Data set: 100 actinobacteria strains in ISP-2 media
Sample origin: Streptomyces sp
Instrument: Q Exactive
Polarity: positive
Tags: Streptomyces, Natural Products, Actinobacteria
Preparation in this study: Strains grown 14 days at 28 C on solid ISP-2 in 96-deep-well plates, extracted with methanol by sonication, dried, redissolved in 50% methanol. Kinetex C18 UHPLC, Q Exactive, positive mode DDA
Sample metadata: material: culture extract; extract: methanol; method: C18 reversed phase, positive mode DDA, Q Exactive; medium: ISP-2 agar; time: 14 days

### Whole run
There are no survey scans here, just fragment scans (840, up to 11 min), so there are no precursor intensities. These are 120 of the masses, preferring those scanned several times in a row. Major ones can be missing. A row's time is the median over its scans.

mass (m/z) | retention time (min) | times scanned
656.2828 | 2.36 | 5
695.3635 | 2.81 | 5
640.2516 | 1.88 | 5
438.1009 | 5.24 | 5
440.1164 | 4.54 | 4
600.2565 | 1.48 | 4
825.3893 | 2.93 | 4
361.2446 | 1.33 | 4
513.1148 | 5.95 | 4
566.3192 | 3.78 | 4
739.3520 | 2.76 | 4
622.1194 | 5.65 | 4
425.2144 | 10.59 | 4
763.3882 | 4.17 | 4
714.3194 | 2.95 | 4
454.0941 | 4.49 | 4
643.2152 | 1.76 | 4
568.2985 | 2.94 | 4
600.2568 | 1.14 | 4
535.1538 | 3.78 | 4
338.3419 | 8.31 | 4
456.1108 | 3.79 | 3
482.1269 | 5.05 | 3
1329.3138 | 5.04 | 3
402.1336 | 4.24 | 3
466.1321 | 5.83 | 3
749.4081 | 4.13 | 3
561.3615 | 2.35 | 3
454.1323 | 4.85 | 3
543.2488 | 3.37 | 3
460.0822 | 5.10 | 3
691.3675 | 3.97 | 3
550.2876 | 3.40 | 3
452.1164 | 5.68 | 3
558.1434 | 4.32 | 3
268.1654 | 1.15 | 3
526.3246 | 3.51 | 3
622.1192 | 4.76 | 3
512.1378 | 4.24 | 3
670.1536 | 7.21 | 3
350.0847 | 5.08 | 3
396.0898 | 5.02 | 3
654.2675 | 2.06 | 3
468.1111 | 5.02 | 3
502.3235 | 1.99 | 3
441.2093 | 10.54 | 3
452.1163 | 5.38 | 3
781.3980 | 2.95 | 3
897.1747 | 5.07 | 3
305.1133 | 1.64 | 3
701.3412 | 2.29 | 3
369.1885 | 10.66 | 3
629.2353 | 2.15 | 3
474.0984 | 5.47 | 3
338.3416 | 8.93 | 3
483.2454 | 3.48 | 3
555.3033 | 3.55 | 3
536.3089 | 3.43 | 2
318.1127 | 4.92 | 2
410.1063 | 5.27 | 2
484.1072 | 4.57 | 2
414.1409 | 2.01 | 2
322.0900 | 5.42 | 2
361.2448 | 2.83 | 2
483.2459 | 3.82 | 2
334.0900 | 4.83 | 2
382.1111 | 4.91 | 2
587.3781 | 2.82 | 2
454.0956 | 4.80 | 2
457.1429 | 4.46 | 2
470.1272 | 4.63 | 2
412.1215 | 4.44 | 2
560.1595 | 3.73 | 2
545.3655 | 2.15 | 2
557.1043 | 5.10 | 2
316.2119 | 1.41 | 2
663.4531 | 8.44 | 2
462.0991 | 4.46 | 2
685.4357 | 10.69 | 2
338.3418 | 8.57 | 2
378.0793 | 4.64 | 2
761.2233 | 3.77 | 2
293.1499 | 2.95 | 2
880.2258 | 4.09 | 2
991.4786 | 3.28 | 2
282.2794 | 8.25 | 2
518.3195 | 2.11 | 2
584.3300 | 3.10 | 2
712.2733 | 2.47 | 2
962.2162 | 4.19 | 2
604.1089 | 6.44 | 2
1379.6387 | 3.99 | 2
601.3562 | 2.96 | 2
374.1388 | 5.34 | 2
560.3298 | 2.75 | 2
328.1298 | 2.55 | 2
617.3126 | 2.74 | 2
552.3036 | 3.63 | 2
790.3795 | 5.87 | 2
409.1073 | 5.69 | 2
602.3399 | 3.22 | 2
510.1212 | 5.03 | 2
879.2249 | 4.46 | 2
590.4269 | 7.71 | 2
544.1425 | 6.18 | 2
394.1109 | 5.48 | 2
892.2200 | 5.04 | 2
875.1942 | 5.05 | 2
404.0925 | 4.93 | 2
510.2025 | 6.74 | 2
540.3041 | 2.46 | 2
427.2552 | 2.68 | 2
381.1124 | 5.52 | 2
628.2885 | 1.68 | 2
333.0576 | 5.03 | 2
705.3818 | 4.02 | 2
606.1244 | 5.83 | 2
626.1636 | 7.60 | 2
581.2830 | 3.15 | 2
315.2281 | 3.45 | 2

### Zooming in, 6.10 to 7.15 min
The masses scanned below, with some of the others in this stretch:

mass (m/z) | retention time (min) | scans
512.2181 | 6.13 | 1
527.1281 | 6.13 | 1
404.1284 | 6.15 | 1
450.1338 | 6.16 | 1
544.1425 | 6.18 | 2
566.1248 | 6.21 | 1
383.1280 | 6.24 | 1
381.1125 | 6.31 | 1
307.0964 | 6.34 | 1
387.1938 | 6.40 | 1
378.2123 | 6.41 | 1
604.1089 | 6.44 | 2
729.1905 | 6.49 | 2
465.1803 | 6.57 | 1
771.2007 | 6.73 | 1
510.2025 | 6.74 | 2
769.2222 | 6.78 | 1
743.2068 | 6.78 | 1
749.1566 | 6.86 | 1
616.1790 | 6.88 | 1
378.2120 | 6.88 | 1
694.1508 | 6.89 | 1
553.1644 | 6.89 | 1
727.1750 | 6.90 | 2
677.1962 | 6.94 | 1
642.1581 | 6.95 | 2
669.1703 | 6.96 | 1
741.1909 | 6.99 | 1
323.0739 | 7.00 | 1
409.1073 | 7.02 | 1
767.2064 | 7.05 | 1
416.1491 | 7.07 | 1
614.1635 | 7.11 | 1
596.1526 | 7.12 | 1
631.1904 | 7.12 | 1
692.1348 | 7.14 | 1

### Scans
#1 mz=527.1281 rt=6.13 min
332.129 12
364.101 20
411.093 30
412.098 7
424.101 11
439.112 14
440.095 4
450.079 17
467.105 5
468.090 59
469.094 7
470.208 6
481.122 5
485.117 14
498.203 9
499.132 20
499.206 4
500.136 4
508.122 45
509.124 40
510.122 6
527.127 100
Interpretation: Neutral losses: CO to 499.132, C2H2O to 485.117. Formula: undetermined. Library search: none.

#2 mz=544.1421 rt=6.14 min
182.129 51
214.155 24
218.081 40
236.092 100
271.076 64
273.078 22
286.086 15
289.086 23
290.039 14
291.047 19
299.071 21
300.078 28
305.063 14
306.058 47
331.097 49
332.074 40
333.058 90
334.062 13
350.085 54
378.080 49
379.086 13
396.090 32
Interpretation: Ranked ion formulas (unconfirmed): C22H30N3O9S2+ 0.43. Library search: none.

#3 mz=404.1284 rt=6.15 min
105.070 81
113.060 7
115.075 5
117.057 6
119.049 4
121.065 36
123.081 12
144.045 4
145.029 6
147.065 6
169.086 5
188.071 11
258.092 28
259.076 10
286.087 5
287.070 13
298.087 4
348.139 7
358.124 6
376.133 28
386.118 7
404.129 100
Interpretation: Formula only (level 4): ion C27H18NO3+; adduct uncertain.
Fragment ions: m/z 119.049 C8H7O+; m/z 144.045 C9H6NO+; m/z 145.029 C9H5O2+; m/z 188.071 C11H10NO2+; m/z 258.092 C18H12NO+; m/z 259.076 C18H11O2+; m/z 286.087 C19H12NO2+; m/z 287.070 C19H11O3+; m/z 298.087 C20H12NO2+; m/z 348.139 C25H18NO+ loss of C2O2; m/z 358.124 C26H16NO+ loss of CH2O2; m/z 376.133 C26H18NO2+ loss of CO; m/z 386.118 C27H16NO2+ loss of H2O; m/z 404.129 precursor

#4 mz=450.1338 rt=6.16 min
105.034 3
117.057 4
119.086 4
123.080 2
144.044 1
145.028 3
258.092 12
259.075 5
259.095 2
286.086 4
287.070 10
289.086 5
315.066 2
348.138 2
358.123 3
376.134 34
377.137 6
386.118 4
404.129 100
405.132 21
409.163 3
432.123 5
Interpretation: Tentative composition C28H20NO5+.
Fragment ions: m/z 258.092 C18H12NO+; m/z 259.075 C18H11O2+; m/z 286.086 C19H12NO2+; m/z 287.070 C19H11O3+; m/z 289.086 C19H13O3+; m/z 376.134 C26H18NO2+ loss of C2H2O3; m/z 386.118 C27H16NO2+ loss of CH2O2 + H2O; m/z 404.129 C27H18NO3+ loss of CH2O2; m/z 432.123 C28H18NO4+ loss of H2O

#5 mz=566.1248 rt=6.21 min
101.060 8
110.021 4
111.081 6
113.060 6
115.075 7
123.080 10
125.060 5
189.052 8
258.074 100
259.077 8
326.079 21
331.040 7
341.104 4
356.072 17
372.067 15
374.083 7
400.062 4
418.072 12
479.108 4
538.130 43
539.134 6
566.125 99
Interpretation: Neutral losses: CO to 538.130. Small ions: 123.080 C8H11O+, 115.075 C6H11O2+, 113.060 C6H9O2+, 111.081 C7H11O+, 101.060 C5H9O2+. Ranked ion formulas (unconfirmed): C30H25NNaO7S+ 0.25. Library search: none.

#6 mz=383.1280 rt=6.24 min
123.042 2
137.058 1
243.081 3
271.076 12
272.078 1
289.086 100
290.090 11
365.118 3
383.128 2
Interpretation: Tentative composition C25H19O4+.
Fragment ions: m/z 271.076 C19H11O2+; m/z 289.086 C19H13O3+ loss of C6H6O; m/z 383.128 precursor

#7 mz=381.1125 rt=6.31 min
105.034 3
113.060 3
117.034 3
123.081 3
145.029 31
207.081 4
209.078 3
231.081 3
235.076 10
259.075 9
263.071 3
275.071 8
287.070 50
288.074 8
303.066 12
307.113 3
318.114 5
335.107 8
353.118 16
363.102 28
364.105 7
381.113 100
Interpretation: Ion formula C25H17O4+; adduct and structure open.
Fragment ions: m/z 105.034 C7H5O+; m/z 117.034 C8H5O+; m/z 145.029 C9H5O2+; m/z 207.081 C15H11O+; m/z 231.081 C17H11O+; m/z 235.076 C16H11O2+; m/z 259.075 C18H11O2+; m/z 263.071 C17H11O3+; m/z 275.071 C18H11O3+; m/z 287.070 C19H11O3+ loss of C6H6O; m/z 303.066 C19H11O4+ loss of C6H6; m/z 307.113 C23H15O+ loss of C2H2O3; m/z 335.107 C24H15O2+ loss of CH2O2; m/z 353.118 C24H17O3+ loss of CO; m/z 363.102 C25H15O3+ loss of H2O; m/z 381.113 precursor

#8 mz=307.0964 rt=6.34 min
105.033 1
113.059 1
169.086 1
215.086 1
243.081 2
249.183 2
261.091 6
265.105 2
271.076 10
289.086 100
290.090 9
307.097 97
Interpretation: Likely formula C19H14O4 ([M+H]+, ion C19H15O4+).
Fragment ions: m/z 261.091 C18H13O2+ loss of CH2O2; m/z 271.076 C19H11O2+ loss of 2 H2O; m/z 289.086 C19H13O3+ loss of H2O; m/z 307.097 precursor

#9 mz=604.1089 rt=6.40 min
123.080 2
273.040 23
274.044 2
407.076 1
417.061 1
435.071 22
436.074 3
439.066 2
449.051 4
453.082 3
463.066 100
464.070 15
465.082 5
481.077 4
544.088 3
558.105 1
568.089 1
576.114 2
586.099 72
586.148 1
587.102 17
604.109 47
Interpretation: Likely formula C30H21NO13 ([M+H]+, ion C30H22NO13+).
Fragment ions: m/z 273.040 C14H9O6+; m/z 435.071 C23H15O9+; m/z 463.066 C24H15O10+; m/z 465.082 C24H17O10+; m/z 481.077 C24H17O11+; m/z 586.099 C30H20NO12+ loss of H2O; m/z 604.109 precursor

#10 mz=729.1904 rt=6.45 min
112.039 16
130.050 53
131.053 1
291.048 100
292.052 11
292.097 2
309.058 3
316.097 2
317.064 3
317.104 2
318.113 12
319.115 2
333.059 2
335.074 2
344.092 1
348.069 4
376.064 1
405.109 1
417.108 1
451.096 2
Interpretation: Small ions: 130.050 C5H8NO3+, 112.039 C5H6NO2+. Formula: undetermined. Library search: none.

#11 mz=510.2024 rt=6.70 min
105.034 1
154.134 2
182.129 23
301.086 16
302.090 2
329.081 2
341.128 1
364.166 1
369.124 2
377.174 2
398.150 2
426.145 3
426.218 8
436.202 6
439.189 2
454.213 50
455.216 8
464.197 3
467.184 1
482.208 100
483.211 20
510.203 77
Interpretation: Likely formula C30H27N3O5 ([M+H]+, ion C30H28N3O5+).
Fragment ions: m/z 182.129 C9H16N3O+; m/z 301.086 C20H13O3+; m/z 426.218 C27H28N3O2+ loss of C3O3; m/z 436.202 C28H26N3O2+ loss of C2H2O3; m/z 454.213 C28H28N3O3+ loss of C2O2; m/z 482.208 C29H28N3O4+ loss of CO; m/z 510.203 precursor

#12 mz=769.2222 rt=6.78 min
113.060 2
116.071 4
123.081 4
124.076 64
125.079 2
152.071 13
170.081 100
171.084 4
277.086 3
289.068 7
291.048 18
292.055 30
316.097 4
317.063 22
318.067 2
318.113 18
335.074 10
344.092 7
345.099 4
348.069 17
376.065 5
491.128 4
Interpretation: Small ions: 170.081 C8H12NO3+, 152.071 C8H10NO2+, 124.076 C7H10NO+. Formula: undetermined. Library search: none.

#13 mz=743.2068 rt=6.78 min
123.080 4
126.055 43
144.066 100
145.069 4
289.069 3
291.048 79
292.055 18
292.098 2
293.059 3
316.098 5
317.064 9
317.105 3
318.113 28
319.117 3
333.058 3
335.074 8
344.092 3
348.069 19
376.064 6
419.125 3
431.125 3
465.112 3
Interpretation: Small ions: 144.066 C6H10NO3+, 126.055 C6H8NO2+. Formula: undetermined. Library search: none.

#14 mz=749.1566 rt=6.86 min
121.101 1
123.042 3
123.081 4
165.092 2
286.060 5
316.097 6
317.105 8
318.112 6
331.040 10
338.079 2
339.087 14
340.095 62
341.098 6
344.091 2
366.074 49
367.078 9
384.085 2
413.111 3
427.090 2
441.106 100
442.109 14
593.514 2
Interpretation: Ranked ion formulas (unconfirmed): C41H30N2NaO9S+ 0.10. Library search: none.

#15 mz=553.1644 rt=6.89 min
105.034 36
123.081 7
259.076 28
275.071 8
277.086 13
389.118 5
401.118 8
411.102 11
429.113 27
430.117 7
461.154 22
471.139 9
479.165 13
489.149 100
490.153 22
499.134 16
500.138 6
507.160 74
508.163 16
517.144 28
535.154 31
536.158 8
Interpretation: Neutral losses: H2O to 535.154, 2 H2O to 517.144, CH2O2 to 507.160, CH2O2 + H2O to 489.149. Ranked ion formulas (unconfirmed): C28H29N2O8S+ 0.55. The first would be C28H28N2O8S as [M+H]+. Assuming C28H29N2O8S+: peaks explained: 535.154 C28H27N2O7S+, 517.144 C28H25N2O6S+, 507.160 C27H27N2O6S+, 499.134 C28H23N2O5S+, 489.149 C27H25N2O5S+, 479.165 C26H27N2O5S+, 471.139 C27H23N2O4S+, 461.154 C26H25N2O4S+, 429.113 C21H21N2O6S+, 411.102 C21H19N2O5S+, 401.118 C20H21N2O5S+, 123.081 C8H11O+, 105.034 C7H5O+. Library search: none.

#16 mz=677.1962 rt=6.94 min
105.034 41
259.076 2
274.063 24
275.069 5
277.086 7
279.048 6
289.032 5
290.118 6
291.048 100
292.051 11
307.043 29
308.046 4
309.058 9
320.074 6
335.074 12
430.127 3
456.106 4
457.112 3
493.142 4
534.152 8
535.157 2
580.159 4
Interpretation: Best formula C23H34F2N4O17 as [M+H]+; not identified further.
Fragment ions: m/z 105.034 C7H5O+; m/z 275.069 C7H13F2N2O7+; m/z 277.086 C18H13O3+; m/z 290.118 C19H16NO2+; m/z 320.074 C7H15FN3O10+; m/z 456.106 C15H20F2N3O11+; m/z 534.152 C21H26F2N3O11+

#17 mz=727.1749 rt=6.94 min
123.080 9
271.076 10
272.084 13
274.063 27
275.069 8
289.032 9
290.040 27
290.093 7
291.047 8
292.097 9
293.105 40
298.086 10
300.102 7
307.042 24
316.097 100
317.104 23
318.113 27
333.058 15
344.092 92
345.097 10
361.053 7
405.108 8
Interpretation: Small ions: 123.080 C8H11O+. Formula: undetermined. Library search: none.

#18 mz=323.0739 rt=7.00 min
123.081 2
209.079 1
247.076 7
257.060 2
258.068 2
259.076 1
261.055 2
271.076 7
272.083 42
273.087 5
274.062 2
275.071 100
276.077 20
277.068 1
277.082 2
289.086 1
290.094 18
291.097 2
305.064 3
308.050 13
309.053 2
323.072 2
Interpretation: Precursor ion composition C19H15O3S+; no structure assigned.
Fragment ions: m/z 247.076 C17H11O2+ loss of C2H4OS; m/z 271.076 C19H11O2+; m/z 272.083 C19H12O2+•; m/z 275.071 C18H11O3+ loss of CH4S; m/z 290.094 C19H14O3+•; m/z 308.050 C18H12O3S+•; m/z 323.072 precursor

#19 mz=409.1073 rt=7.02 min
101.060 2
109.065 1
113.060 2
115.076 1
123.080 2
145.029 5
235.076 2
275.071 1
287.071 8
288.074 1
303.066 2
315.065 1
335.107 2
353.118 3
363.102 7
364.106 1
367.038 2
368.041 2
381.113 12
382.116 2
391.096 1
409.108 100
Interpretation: Likely formula C26H16O5 ([M+H]+, ion C26H17O5+).
Fragment ions: m/z 145.029 C9H5O2+; m/z 235.076 C16H11O2+; m/z 275.071 C18H11O3+; m/z 287.071 C19H11O3+; m/z 303.066 C19H11O4+; m/z 315.065 C20H11O4+ loss of C6H6O; m/z 335.107 C24H15O2+ loss of C2H2O3; m/z 353.118 C24H17O3+ loss of C2O2; m/z 363.102 C25H15O3+ loss of CH2O2; m/z 381.113 C25H17O4+ loss of CO; m/z 391.096 C26H15O4+ loss of H2O; m/z 409.108 precursor

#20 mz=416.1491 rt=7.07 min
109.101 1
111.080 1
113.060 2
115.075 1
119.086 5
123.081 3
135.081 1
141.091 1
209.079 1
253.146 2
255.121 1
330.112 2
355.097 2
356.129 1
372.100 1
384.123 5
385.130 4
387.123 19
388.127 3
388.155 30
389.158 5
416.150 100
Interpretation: Neutral losses: CO to 388.155, CH4O to 384.123. Ranked ion formulas (unconfirmed): C25H22NO5+ 0.72. Assuming C25H22NO5+: peaks explained: 388.155 C24H22NO4+, 387.123 C24H19O5+, 384.123 C24H18NO4+, 356.129 C23H18NO3+, 355.097 C23H15O4+, 330.112 C21H16NO3+, 123.081 C8H11O+, 119.086 C9H11+, 113.060 C6H9O2+, 111.080 C7H11O+, 109.101 C8H13+. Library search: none.

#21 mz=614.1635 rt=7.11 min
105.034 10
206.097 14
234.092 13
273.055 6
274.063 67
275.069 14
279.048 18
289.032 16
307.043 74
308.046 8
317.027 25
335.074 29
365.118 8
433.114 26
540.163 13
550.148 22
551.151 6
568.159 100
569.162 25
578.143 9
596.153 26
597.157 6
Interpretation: Neutral losses: H2O to 596.153, CH2O2 to 568.159, CH2O2 + H2O to 550.148, C2H2O3 to 540.163. Ranked ion formulas (unconfirmed): C25H29FN3O14+ 0.25. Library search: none.

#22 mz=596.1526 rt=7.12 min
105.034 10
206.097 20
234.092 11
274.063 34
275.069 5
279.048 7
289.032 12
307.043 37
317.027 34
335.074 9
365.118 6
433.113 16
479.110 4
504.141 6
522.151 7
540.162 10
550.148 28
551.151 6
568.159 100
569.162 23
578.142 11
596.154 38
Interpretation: Neutral losses: H2O to 578.142, CO to 568.159, CH2O2 to 550.148. Ranked ion formulas (unconfirmed): C31H27NNaO10+ 0.42; C27H31ClNO12+ 0.12. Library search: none.

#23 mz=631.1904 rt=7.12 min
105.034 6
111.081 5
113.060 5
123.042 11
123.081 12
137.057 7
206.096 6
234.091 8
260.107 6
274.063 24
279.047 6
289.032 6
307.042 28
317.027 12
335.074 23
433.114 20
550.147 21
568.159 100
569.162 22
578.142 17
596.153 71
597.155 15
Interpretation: The ion is best explained as C23H34F3N4O11S+.
Fragment ions: m/z 105.034 C7H5O+; m/z 111.081 C7H11O+; m/z 113.060 C6H9O2+; m/z 123.042 C5H6F3+; m/z 137.057 C6H8F3+; m/z 550.147 C22H27F3N3O8S+; m/z 568.159 C22H29F3N3O9S+ loss of CH5NO2; m/z 578.142 C23H27F3N3O9S+ loss of 2 H2O + NH3; m/z 596.153 C23H29F3N3O10S+ loss of H2O + NH3

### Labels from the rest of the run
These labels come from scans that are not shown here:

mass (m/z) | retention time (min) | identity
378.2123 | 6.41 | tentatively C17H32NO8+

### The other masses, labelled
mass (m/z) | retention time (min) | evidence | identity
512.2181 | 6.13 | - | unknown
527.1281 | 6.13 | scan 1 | unknown
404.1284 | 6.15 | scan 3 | C27H18NO3+
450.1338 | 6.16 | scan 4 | tentatively C28H20NO5+
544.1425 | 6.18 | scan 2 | unknown
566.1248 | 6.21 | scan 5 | unknown
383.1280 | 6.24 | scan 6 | tentatively C25H19O4+
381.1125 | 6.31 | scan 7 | C25H17O4+
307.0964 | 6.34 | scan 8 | probably C19H14O4 [M+H]+
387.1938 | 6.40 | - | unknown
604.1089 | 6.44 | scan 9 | probably C30H21NO13 [M+H]+
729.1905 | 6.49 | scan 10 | unknown
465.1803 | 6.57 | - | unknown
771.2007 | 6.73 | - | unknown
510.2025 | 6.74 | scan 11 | probably C30H27N3O5 [M+H]+
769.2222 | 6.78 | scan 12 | unknown
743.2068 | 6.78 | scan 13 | unknown
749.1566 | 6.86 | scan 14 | unknown
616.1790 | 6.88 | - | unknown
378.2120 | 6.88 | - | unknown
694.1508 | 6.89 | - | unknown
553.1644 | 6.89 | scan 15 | unknown
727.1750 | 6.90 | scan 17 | unknown
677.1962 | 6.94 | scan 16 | probably C23H34F2N4O17 [M+H]+
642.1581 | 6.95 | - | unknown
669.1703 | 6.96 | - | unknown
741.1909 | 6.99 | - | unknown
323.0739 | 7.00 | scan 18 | C19H15O3S+
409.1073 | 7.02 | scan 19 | probably C26H16O5 [M+H]+
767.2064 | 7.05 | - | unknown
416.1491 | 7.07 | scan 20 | unknown
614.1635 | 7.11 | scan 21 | unknown
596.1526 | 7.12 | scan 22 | unknown
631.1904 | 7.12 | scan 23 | C23H34F3N4O11S+
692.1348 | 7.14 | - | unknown